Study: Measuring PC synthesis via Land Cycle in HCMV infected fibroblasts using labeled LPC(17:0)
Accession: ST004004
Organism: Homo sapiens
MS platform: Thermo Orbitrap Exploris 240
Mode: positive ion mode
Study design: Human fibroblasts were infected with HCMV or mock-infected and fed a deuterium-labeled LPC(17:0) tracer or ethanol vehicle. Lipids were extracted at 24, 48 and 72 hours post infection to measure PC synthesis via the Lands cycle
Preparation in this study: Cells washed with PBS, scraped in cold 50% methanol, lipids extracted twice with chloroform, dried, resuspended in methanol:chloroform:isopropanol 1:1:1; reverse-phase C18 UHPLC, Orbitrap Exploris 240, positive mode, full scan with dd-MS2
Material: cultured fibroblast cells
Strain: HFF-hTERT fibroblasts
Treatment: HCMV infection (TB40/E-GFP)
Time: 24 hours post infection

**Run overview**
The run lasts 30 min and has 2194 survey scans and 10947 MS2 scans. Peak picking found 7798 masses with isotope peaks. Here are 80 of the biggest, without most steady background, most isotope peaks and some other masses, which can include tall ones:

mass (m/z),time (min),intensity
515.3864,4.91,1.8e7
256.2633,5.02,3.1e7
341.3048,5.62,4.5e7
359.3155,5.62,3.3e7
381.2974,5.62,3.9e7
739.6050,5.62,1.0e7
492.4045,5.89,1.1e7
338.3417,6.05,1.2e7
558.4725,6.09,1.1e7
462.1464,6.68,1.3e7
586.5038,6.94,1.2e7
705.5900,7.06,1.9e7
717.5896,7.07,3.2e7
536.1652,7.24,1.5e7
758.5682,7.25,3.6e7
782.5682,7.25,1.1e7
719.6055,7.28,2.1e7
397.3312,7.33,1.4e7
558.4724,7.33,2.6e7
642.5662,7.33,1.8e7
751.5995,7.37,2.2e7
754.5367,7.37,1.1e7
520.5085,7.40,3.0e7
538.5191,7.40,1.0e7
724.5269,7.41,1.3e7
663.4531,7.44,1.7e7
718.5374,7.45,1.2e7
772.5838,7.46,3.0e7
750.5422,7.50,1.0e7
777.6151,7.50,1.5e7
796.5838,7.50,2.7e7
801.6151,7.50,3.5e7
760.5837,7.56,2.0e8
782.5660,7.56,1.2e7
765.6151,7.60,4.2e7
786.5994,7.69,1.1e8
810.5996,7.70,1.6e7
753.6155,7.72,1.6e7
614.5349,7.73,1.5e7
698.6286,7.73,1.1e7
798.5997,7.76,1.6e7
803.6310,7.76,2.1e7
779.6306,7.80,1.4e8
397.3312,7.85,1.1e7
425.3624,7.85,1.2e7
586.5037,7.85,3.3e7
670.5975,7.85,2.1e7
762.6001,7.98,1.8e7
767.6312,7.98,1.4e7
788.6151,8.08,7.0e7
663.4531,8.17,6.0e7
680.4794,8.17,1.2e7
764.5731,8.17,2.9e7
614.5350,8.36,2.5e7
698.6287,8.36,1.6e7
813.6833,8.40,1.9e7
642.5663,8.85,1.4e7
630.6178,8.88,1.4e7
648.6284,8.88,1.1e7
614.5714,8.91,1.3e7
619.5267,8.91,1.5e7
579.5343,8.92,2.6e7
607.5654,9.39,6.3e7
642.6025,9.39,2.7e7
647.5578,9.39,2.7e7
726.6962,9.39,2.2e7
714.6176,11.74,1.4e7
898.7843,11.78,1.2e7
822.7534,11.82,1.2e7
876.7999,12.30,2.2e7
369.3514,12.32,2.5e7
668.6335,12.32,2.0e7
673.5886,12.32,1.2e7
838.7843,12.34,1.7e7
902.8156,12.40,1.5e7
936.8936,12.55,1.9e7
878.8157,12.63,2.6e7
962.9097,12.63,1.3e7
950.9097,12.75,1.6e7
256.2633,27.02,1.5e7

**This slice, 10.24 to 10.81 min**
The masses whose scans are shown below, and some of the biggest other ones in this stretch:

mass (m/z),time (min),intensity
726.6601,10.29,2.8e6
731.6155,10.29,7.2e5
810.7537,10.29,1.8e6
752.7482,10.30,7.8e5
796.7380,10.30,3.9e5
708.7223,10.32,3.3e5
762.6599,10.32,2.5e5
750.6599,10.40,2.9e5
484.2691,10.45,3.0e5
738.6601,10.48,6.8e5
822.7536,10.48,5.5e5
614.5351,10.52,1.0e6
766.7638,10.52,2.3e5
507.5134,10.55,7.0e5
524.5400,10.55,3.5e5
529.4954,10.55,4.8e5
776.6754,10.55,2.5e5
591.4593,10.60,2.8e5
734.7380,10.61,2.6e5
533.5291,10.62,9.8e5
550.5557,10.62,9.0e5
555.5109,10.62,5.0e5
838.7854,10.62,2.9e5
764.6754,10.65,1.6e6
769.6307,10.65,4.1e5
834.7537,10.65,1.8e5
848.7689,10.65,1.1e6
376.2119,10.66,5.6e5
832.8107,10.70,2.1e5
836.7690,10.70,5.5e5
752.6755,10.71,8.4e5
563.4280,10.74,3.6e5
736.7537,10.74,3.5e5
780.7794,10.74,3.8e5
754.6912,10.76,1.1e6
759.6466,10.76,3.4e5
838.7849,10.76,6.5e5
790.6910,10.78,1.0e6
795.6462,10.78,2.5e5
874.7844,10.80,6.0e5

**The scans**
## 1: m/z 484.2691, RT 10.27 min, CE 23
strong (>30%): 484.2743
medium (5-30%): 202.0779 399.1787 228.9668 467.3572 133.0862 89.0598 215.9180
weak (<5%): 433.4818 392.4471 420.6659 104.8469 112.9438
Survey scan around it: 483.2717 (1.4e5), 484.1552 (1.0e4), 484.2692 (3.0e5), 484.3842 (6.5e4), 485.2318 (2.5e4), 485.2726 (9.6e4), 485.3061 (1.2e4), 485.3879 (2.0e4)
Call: Formula: undetermined. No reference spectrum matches.

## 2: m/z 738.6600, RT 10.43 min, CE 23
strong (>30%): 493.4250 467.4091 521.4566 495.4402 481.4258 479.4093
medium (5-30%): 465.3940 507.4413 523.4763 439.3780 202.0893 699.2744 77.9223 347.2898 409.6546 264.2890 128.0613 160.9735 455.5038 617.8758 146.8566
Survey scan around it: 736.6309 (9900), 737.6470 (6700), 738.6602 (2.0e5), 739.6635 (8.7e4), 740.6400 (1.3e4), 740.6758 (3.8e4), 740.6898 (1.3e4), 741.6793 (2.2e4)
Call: Lipid: TG 42:1 (C45H84O6, [M+NH4]+).
Peaks: 439.3780 C27H51O4+; 465.3940 C29H53O4+; 467.4091 C29H55O4+; 479.4093 C30H55O4+; 481.4258 C30H57O4+; 493.4250 C31H57O4+; 495.4402 C31H59O4+; 507.4413 C32H59O4+; 521.4566 C33H61O4+

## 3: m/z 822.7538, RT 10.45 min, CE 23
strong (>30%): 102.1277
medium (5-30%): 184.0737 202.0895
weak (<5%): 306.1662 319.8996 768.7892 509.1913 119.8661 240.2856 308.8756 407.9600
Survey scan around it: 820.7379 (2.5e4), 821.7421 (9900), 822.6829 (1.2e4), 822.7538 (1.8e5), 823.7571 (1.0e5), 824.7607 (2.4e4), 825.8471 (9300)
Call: Best ion formula, uncertain: C51H100NO6+.
Peaks: 102.1277 C6H16N+

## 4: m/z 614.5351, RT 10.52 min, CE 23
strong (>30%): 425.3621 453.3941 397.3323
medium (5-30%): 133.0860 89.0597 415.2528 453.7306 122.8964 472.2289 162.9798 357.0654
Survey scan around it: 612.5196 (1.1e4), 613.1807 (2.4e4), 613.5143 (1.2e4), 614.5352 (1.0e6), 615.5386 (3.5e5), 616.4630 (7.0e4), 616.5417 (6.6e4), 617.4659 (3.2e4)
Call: Likely formula C36H68O6 ([M+NH4]+, ion C36H72NO6+). Class: Glycerolipids.
Peaks: 397.3323 C24H45O4+; 425.3621 C26H49O4+ (C10H23NO2 lost); 453.3941 C28H53O4+ (C8H19NO2 lost)

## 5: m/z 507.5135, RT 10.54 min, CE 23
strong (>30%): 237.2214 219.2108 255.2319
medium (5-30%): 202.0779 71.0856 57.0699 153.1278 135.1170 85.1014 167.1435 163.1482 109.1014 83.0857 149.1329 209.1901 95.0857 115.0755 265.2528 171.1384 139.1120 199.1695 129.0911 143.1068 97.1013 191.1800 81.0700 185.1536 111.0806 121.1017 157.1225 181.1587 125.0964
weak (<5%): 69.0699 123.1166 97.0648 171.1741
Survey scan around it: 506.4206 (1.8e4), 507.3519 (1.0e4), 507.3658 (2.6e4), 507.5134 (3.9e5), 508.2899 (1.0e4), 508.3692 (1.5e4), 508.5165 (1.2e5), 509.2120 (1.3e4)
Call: Likely formula C34H66O2 ([M+H]+, ion C34H67O2+).
Structure candidates for C34H66O2 [M+H]+, most likely first: 0.13 CCCCCCCCC=CCCCCCC(=O)OCCCCCCCCCCCCCCCCCC (in silico); 0.87 not listed
Peaks: 57.0699 C4H9+; 69.0699 C5H9+; 71.0856 C5H11+; 81.0700 C6H9+; 83.0857 C6H11+; 85.1014 C6H13+; 95.0857 C7H11+; 97.0648 C6H9O+; 97.1013 C7H13+; 109.1014 C8H13+; 111.0806 C7H11O+; 115.0755 C6H11O2+; 121.1017 C9H13+; 123.1166 C9H15+; 125.0964 C8H13O+; 129.0911 C7H13O2+; 135.1170 C10H15+; 139.1120 C9H15O+; 143.1068 C8H15O2+; 149.1329 C11H17+; 153.1278 C10H17O+; 157.1225 C9H17O2+; 163.1482 C12H19+; 167.1435 C11H19O+; 171.1384 C10H19O2+; 171.1741 C11H23O+; 181.1587 C12H21O+; 185.1536 C11H21O2+; 191.1800 C14H23+; 199.1695 C12H23O2+; 209.1901 C14H25O+; 219.2108 C16H27+; 237.2214 C16H29O+; 255.2319 C16H31O2+; 265.2528 C18H33O+

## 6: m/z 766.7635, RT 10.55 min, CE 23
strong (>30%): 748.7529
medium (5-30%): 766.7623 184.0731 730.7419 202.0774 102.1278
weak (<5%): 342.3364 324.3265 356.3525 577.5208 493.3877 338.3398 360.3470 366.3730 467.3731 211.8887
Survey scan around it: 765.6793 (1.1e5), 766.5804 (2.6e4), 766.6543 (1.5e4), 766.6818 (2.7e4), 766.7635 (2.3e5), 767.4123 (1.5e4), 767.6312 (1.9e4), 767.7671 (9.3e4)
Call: Likely the lipid Cer 49:0;O3 (C49H99NO4, [M+H]+).
Peaks: 102.1278 C6H16N+; 730.7419 C49H96NO2+ (2 H2O lost); 748.7529 C49H98NO3+ (H2O lost); 766.7623 C49H100NO4+ (precursor)

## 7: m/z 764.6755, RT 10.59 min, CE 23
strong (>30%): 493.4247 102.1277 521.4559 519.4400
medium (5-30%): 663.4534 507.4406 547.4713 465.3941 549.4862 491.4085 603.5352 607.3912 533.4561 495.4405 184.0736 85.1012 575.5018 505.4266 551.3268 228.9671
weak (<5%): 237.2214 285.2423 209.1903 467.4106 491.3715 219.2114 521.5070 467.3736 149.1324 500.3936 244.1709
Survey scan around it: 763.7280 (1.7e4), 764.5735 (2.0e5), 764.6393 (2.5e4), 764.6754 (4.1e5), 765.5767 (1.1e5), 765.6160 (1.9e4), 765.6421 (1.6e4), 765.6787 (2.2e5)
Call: Ion formula C47H90NO6+; adduct and structure open.
Peaks: 85.1012 C6H13+; 209.1903 C14H25O+; 237.2214 C16H29O+; 285.2423 C17H33O3+; 465.3941 C29H53O4+; 467.4106 C29H55O4+; 491.4085 C31H55O4+; 493.4247 C31H57O4+; 495.4405 C31H59O4+; 505.4266 C32H57O4+; 507.4406 C32H59O4+; 519.4400 C33H59O4+; 521.4559 C33H61O4+; 533.4561 C34H61O4+; 547.4713 C35H63O4+; 549.4862 C35H65O4+; 575.5018 C37H67O4+ (C10H23NO2 lost); 603.5352 C39H71O4+ (C8H19NO2 lost)

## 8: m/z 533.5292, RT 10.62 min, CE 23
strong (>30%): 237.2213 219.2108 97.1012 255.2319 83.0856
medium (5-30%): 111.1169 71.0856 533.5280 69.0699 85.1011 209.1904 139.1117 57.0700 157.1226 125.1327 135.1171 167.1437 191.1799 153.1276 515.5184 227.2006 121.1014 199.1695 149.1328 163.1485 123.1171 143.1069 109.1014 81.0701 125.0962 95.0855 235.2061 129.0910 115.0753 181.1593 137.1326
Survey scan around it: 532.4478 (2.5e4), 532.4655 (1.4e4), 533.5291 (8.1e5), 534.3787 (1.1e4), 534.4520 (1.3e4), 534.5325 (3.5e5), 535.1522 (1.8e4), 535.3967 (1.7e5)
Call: Best ion formula, uncertain: C36H69O2+. Class: Fatty Acyls.
Peaks: 57.0700 C4H9+; 69.0699 C5H9+; 71.0856 C5H11+; 81.0701 C6H9+; 83.0856 C6H11+; 85.1011 C6H13+; 95.0855 C7H11+; 97.1012 C7H13+; 109.1014 C8H13+; 111.1169 C8H15+; 115.0753 C6H11O2+; 121.1014 C9H13+; 123.1171 C9H15+; 125.0962 C8H13O+; 125.1327 C9H17+; 129.0910 C7H13O2+; 135.1171 C10H15+; 137.1326 C10H17+; 139.1117 C9H15O+; 143.1069 C8H15O2+; 149.1328 C11H17+; 153.1276 C10H17O+; 157.1226 C9H17O2+; 163.1485 C12H19+; 167.1437 C11H19O+; 181.1593 C12H21O+; 191.1799 C14H23+; 199.1695 C12H23O2+; 209.1904 C14H25O+; 219.2108 C16H27+; 227.2006 C14H27O2+; 235.2061 C16H27O+; 237.2213 C16H29O+; 255.2319 C16H31O2+; 515.5184 C36H67O+ (H2O lost); 533.5280 C36H69O2+ (precursor)

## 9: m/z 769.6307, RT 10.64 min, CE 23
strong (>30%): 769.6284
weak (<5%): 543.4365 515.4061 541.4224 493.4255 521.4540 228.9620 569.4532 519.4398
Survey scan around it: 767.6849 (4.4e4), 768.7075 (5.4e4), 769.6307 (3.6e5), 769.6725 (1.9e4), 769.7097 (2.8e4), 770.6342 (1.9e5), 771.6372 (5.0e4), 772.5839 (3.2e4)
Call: Best ion formula, uncertain: C47H86NaO6+.
Peaks: 493.4255 C31H57O4+; 515.4061 C31H56NaO4+; 521.4540 C31H62NaO4+; 541.4224 C33H58NaO4+; 543.4365 C33H60NaO4+; 569.4532 C35H62NaO4+; 769.6284 C47H86NaO6+ (precursor)

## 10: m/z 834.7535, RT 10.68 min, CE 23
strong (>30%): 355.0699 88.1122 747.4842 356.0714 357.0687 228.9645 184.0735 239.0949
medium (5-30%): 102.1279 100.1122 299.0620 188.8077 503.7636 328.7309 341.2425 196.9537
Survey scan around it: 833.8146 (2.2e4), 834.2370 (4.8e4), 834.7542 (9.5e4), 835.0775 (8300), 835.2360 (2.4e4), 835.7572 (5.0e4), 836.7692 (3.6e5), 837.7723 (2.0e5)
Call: Formula: undetermined. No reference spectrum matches.

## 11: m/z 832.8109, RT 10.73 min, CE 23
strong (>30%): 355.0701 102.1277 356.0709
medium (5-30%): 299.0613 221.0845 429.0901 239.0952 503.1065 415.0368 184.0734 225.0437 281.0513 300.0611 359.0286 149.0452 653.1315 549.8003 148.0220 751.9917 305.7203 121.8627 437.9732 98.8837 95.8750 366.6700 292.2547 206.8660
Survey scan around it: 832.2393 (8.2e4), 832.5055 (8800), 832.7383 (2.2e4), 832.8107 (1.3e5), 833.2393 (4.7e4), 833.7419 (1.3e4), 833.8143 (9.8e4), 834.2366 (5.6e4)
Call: Formula: undetermined. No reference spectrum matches. The spectrum may be mixed.

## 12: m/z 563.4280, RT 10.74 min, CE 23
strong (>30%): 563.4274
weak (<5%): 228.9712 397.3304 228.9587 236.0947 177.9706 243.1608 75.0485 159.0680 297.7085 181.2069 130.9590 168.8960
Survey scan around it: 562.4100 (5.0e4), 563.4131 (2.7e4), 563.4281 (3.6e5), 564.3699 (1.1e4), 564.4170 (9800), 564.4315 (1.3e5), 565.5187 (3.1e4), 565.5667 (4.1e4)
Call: Best ion formula, uncertain: C32H60NaO6+. This scan alone may not settle the call.

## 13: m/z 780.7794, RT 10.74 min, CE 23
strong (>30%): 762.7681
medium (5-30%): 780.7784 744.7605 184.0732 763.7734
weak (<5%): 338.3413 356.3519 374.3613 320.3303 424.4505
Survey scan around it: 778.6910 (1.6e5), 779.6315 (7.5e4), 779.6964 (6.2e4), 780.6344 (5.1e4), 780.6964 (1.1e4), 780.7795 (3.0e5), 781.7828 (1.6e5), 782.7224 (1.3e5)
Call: A weak lead: Cer 50:0;O3, C50H101NO4, [M+H]+.
Peaks: 338.3413 C22H44NO+; 744.7605 C50H98NO2+ (2 H2O lost); 762.7681 C50H100NO3+ (H2O lost); 780.7784 C50H102NO4+ (precursor)

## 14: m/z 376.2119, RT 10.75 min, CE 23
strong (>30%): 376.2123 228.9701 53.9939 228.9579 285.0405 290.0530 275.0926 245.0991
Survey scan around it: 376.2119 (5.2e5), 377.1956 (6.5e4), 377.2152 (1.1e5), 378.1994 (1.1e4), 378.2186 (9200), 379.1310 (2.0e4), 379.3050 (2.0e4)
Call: Best ion formula, uncertain: C21H30NO5+. This scan alone may not settle the call. Much of the strong signal is not assigned to this ion.

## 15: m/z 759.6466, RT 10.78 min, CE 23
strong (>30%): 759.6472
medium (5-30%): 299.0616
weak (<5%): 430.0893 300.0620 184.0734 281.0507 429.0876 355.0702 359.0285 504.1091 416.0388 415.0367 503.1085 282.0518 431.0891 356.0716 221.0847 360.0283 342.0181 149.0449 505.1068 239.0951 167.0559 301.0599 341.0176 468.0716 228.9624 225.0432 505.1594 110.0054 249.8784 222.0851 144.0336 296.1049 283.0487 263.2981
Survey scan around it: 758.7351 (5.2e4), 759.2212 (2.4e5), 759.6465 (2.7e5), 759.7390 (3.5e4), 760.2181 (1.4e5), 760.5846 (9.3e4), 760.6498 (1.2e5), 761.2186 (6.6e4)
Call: Formula: undetermined. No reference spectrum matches. The spectrum may be mixed.

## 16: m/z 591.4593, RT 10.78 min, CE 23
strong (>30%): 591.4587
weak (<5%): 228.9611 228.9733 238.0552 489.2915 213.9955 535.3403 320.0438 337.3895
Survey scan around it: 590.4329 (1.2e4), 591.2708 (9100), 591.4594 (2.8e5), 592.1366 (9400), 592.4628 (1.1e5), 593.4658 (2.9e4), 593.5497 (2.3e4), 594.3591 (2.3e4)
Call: Ion formula C34H64NaO6+; adduct and structure open. This ion alone may not settle the call.

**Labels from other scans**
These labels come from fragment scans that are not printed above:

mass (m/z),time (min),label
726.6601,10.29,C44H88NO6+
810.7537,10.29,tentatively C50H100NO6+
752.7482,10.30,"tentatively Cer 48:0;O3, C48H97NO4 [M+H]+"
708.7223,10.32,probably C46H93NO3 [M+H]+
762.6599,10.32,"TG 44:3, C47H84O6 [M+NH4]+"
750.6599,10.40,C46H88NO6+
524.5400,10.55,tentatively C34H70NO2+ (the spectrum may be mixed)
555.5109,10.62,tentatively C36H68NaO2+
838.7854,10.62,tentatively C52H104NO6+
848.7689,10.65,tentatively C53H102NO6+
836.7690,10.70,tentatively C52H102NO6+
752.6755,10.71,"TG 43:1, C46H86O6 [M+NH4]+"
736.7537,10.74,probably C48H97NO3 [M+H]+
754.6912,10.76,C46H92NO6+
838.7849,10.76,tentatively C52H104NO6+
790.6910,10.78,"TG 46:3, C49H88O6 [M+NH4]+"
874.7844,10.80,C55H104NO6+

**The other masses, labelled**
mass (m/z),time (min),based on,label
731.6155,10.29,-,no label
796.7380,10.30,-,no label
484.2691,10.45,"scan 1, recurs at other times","no label (perhaps background, or a peak's tail)"
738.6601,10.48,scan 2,"TG 42:1, C45H84O6 [M+NH4]+"
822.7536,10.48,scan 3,tentatively C51H100NO6+
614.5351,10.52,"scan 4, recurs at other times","probably C36H68O6 [M+NH4]+ (perhaps background, or a peak's tail)"
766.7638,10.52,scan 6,"likely Cer 49:0;O3, C49H99NO4 [M+H]+"
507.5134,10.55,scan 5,probably C34H66O2 [M+H]+
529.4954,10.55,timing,probably [M+Na]+ of the molecule that gives 507.5134 (C34H66O2)
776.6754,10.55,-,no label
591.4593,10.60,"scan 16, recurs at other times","probably C34H64NaO6+ (perhaps background, or a peak's tail)"
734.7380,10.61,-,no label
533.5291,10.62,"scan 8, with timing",probably [M+H]+ of the molecule that gives 555.5109 (tentatively C36H68O2)
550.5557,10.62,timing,probably [M+NH4]+ of the molecule that gives 555.5109 (tentatively C36H68O2)
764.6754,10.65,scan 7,C47H90NO6+
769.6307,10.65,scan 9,tentatively C47H86NaO6+
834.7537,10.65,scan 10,no label
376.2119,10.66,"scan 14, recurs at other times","tentatively C21H30NO5+ (the spectrum may be mixed) (perhaps background, or a peak's tail)"
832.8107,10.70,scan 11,no label
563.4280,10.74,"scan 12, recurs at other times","tentatively C32H60NaO6+ (perhaps background, or a peak's tail)"
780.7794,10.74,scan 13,"tentatively Cer 50:0;O3, C50H101NO4 [M+H]+"
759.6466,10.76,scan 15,no label
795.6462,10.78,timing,probably [M+Na]+ of the molecule that gives 790.6910 (TG 46:3)

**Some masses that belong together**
- At 10.55 min, 2 masses probably come from one molecule, C34H66O2: 507.5134 [M+H]+ and 529.4954 [M+Na]+.
- At 10.62 min, 3 masses probably come from one molecule, C36H68O2: 555.5109 [M+Na]+, 533.5291 [M+H]+ and 550.5557 [M+NH4]+.
- At 10.78 min, 2 masses probably come from one molecule, TG 46:3 (C49H88O6): 790.6910 [M+NH4]+ and 795.6462 [M+Na]+.